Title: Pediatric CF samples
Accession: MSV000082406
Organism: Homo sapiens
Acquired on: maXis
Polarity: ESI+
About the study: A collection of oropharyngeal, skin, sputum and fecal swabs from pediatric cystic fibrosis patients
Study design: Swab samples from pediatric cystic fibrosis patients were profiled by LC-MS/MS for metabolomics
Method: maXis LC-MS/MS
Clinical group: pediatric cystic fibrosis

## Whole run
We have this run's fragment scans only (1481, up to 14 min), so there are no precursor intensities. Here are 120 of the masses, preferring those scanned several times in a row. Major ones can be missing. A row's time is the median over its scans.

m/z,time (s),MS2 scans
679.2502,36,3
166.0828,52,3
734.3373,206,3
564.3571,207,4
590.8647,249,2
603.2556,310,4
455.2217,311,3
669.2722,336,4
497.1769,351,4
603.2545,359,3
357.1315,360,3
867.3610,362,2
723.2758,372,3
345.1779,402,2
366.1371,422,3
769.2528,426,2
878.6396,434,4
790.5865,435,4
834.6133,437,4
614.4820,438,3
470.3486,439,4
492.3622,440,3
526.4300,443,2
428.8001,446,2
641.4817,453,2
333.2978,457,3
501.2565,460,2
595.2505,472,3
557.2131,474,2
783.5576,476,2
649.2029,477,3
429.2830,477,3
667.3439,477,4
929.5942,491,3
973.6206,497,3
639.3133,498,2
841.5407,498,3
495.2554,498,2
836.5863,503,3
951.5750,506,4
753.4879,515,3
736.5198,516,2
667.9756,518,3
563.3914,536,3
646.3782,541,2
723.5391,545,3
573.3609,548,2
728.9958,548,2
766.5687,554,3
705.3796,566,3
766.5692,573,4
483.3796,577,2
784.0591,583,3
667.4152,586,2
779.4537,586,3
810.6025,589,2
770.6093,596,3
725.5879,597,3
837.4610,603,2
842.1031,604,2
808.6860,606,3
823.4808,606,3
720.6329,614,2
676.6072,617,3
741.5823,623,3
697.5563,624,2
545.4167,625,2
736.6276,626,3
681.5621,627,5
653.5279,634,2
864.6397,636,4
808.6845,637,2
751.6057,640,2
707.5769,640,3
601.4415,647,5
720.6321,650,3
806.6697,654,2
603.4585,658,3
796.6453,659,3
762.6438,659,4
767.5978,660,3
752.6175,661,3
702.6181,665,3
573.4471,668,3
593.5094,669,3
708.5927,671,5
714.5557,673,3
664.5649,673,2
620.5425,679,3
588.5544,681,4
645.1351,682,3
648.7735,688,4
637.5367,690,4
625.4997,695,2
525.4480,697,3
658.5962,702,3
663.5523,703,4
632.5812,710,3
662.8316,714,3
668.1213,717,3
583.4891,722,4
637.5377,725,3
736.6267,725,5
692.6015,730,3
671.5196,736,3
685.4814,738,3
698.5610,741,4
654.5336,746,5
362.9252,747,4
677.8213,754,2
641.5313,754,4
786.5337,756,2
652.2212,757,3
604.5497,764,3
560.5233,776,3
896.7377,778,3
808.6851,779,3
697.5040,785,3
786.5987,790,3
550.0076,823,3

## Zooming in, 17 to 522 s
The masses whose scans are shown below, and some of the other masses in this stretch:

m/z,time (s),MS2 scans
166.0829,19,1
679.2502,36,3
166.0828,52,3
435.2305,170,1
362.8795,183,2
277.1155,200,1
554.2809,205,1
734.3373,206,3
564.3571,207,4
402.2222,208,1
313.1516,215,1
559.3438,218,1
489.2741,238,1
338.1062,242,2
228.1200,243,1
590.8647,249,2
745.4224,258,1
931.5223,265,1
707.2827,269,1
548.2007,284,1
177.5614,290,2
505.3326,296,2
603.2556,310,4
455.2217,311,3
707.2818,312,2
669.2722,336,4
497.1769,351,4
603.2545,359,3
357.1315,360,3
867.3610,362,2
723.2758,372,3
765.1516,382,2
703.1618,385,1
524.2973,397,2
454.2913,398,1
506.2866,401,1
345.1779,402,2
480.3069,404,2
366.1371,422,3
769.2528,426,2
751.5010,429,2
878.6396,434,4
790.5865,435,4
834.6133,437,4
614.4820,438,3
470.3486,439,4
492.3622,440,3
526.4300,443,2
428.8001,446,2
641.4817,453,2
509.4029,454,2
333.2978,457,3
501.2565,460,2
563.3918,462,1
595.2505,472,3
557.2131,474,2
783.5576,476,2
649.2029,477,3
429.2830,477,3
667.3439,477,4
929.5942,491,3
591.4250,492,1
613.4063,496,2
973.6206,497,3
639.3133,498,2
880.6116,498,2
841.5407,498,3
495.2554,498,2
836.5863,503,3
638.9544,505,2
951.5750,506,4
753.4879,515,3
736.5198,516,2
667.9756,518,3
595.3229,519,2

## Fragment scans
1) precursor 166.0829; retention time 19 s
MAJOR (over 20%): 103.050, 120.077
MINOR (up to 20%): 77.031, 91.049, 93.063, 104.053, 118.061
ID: Mass differences fit CH2O2 to 120.077. Small ions: 103.050 C3H7N2O2+.

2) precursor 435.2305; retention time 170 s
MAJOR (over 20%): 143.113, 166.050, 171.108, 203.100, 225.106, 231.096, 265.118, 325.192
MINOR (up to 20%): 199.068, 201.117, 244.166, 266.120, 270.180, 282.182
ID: Tentative composition C23H35N2O4S+. Confidence 0.58.
Chance of each structure for C23H34N2O4S [M+H]+:
DAUDA, CN(C)c1cccc2c(S(=O)(=O)NCCCCCCCCCCC(=O)O)cccc12: 0.36
something else: 0.64

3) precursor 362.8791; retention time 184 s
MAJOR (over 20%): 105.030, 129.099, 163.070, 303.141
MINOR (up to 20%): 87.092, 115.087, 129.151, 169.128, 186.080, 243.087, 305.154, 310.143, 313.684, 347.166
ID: Small ions: 115.087 C5H11N2O+, 87.092 C4H11N2+.

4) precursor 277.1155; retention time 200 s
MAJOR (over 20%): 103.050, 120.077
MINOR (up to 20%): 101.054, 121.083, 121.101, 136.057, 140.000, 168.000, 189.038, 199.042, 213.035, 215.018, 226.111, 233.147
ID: Small ions: 121.101 C9H13+, 103.050 C3H7N2O2+.

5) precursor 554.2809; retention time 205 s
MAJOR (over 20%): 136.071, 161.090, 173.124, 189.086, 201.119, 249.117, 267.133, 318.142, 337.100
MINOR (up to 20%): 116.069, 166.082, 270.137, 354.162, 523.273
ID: Assigned ions: 267.133 C13H19N2O4+, 249.117 C8H17N4O5+, 189.086 C7H13N2O4+, 136.071 C3H10N3O3+. Tentative composition C25H40N5O9+. Confidence 0.60.
Chance of each structure for C25H39N5O9 [M+H]+:
CCC(C)C(NC(=O)C(N)CO)C(=O)NC(C(=O)NC(CO)C(=O)NC(Cc1ccccc1)C(=O)O)C(C)O (in silico): 0.05
CC(C)CC(NC(=O)C(CO)NC(=O)C(N)Cc1ccccc1)C(=O)NC(CO)C(=O)NC(C(=O)O)C(C)O: 0.05
CC(C)CC(NC(=O)C(NC(=O)C(Cc1ccc(O)cc1)NC(=O)C(N)CO)C(C)O)C(=O)NC(C)C(=O)O: 0.04
CC(C)C(NC(=O)C(N)C(C)O)C(=O)NC(Cc1ccccc1)C(=O)NC(C(=O)NC(CO)C(=O)O)C(C)O (in silico): 0.03
something else: 0.83

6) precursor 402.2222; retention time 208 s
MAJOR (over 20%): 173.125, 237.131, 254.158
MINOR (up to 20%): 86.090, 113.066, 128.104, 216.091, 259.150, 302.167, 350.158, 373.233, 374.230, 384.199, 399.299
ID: Unassigned.

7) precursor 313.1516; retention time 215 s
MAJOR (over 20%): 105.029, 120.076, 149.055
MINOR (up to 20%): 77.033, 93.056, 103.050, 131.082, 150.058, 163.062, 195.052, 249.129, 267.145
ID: Tentative composition C13H21N4O5+. Possibly formed in the source. Confidence 0.84.

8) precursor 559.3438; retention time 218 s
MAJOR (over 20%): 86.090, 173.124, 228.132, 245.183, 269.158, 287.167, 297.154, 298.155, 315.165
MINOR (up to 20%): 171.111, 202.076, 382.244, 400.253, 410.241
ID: C25H47N6O8+; most likely C25H46N6O8 as [M+H]+. No structure assigned. Confidence 0.94.

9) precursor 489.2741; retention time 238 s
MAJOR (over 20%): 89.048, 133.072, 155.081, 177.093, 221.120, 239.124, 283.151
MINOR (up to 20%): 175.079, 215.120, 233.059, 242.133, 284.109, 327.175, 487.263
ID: No confident match or formula.

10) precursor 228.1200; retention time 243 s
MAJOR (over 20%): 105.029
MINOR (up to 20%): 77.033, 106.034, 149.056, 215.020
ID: Tentative composition C9H19NNaO4+. This ion alone may not settle the call. Some main peaks are unassigned, so the spectrum may be mixed.

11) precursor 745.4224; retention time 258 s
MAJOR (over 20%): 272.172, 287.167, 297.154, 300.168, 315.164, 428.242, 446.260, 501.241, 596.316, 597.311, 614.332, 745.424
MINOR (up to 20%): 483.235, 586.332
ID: Fragment formulas: 597.311 C29H41N8O6+, 501.241 C19H33N8O8+, 315.164 C12H27O9+, 287.167 C7H23N6O6+. C36H57N8O9+; most likely C36H56N8O9 as [M+H]+. No structure assigned. Confidence 0.89. Class: Polypeptides.

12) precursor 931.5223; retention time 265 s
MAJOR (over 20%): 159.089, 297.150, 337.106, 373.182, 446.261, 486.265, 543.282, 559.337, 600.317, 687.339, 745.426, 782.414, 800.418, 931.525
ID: C44H71N10O12+; most likely C44H70N10O12 as [M+H]+. No structure assigned. Confidence 0.73.

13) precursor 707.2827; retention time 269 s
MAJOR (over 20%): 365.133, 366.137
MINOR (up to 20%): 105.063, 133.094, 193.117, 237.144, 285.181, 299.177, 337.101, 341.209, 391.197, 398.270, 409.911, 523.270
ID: Level 4: C33H36F2N10O6 | [M+H]+.

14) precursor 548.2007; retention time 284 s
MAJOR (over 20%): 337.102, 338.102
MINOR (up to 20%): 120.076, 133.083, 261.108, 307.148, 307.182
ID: No annotation.

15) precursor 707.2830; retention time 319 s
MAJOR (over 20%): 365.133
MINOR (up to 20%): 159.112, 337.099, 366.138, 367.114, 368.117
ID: C33H37F2N10O6+ fits the precursor's mass; [M+H]+ of C33H36F2N10O6. Structure not assigned.

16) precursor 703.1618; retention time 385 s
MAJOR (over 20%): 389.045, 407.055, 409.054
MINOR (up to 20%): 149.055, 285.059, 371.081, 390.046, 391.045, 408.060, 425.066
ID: Precursor ion composition C28H32FN2O18+; no structure assigned.

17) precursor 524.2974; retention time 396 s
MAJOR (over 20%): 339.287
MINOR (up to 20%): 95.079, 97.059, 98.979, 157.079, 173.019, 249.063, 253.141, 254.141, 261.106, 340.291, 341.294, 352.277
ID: Composition C24H47NO9P+; not identified further. Confidence 0.99.

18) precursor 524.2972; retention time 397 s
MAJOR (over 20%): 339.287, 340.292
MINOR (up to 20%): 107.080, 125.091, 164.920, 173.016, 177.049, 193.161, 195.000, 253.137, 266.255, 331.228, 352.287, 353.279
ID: Composition C24H47NO9P+; not identified further. Confidence 0.98. Class: Glycerophospholipids.

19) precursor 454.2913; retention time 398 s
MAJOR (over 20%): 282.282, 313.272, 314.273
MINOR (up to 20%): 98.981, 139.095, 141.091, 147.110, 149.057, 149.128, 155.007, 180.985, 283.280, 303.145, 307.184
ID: Fragment formulas: 313.272 C19H37O3+, 141.091 C8H13O2+. Level 3: LPE 16:0 | C21H44NO7P | [M+H]+.

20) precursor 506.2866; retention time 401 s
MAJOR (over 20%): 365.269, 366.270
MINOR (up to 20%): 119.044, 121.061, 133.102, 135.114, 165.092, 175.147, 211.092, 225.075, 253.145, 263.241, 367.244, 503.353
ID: Mass differences fit C2H8NO4P to 365.269. Tentative composition C24H45NO8P+. This ion alone may not settle the call. Confidence 0.52.

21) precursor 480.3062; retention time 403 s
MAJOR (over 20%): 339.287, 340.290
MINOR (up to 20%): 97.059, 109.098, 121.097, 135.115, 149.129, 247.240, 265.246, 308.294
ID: LPE 18:1, C23H46NO7P, [M+H]+; lysophosphatidylethanolamine by its class-specific fragments.

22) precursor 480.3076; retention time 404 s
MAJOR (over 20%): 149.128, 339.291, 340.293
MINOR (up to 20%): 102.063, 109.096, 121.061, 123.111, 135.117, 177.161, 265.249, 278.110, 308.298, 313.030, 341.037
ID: [M+H]+ of LPE 18:1, C23H46NO7P (rule-based lipid annotation).

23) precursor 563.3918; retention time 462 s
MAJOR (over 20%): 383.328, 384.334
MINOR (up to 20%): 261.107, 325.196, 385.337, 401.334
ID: C33H55O7+; most likely C33H54O7 as [M+H]+. No structure assigned. Confidence 0.94.

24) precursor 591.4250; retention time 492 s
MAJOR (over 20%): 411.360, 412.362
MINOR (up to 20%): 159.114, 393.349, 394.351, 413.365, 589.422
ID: Assigned product ions: 411.360 C29H47O+, 393.349 C29H45+. C35H59O7+; most likely C35H58O7 as [M+H]+. No structure assigned. Confidence 0.91.
Chance of each structure for C35H58O7 [M+H]+:
CCC(CCC(C)C1CCC2C3C(=O)C=C4CC(OC5OC(CO)C(O)C(O)C5O)CCC4(C)C3CCC12C)C(C)C: 0.47
something else: 0.53

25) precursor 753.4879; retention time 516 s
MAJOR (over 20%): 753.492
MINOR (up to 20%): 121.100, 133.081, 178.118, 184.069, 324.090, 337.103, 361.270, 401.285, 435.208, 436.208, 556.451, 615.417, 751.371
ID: Small ions: 121.100 C9H13+.

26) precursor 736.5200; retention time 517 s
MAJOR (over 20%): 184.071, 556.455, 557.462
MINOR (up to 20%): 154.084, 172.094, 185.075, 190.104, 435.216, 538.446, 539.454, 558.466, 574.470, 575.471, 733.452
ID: Mass differences fit C6H10O5 to 574.470, C6H12O6 to 556.455.

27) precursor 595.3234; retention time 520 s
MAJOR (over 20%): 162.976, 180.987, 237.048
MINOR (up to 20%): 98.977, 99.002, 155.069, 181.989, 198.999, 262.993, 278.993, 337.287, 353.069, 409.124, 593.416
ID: No confident match or formula.

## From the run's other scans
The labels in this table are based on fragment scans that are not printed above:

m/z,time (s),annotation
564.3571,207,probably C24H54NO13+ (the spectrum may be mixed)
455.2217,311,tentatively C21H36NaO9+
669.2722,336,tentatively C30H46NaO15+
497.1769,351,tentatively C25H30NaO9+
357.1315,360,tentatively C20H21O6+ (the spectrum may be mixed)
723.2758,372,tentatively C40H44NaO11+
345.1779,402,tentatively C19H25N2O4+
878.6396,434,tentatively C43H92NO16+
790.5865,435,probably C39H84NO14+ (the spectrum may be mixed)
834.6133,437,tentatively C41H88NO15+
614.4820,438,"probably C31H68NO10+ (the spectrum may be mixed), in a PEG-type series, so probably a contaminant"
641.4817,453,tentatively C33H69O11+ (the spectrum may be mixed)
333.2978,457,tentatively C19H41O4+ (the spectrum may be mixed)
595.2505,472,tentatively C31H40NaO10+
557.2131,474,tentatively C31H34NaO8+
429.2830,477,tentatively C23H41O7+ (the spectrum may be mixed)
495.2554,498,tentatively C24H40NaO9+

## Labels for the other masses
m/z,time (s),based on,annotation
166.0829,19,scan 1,unknown
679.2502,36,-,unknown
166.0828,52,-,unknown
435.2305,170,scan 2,tentatively C23H35N2O4S+
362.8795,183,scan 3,unknown
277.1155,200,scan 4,unknown
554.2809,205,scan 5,tentatively C25H40N5O9+
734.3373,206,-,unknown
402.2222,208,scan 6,unknown
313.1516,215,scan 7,tentatively C13H21N4O5+
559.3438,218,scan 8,probably C25H46N6O8 [M+H]+
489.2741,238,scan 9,unknown
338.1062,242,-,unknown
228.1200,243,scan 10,tentatively C9H19NNaO4+ (the spectrum may be mixed)
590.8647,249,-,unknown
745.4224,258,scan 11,probably C36H56N8O9 [M+H]+
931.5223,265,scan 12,probably C44H70N10O12 [M+H]+
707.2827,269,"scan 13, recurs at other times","probably C33H36F2N10O6 [M+H]+ (perhaps background, or a peak's tail)"
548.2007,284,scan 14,unknown
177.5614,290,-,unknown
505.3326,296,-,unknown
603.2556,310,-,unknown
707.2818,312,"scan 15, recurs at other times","probably C33H36F2N10O6 [M+H]+ (perhaps background, or a peak's tail)"
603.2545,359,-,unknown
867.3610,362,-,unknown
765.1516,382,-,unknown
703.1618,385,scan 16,C28H32FN2O18+
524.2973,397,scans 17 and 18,C24H47NO9P+
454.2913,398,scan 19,"LPE 16:0, C21H44NO7P [M+H]+"
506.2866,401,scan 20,tentatively C24H45NO8P+
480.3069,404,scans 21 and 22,"LPE 18:1, C23H46NO7P [M+H]+"
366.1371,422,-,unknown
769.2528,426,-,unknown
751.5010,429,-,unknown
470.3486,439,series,"likely an ethoxylated polymer, one of a series 44.026 Da apart in neutral mass"
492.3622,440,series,"likely an ethoxylated polymer, one of a series 44.026 Da apart in neutral mass"
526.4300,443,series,"likely an ethoxylated polymer, one of a series 44.026 Da apart in neutral mass"
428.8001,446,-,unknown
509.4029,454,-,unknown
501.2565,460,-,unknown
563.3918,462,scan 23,probably C33H54O7 [M+H]+
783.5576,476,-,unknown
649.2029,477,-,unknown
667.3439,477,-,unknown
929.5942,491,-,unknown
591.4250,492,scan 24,probably C35H58O7 [M+H]+
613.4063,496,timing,probably [M+Na]+ of the molecule that gives 591.4250 (C35H58O7)
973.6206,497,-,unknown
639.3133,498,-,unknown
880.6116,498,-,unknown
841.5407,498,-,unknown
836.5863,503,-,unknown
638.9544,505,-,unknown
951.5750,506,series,"likely an ethoxylated polymer, one of a series 44.026 Da apart in neutral mass"
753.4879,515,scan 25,unknown
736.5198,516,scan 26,unknown
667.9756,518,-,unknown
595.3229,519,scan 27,unknown

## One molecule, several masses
- At 492 s, 2 masses probably come from one molecule, C35H58O7: 591.4250 [M+H]+ and 613.4063 [M+Na]+.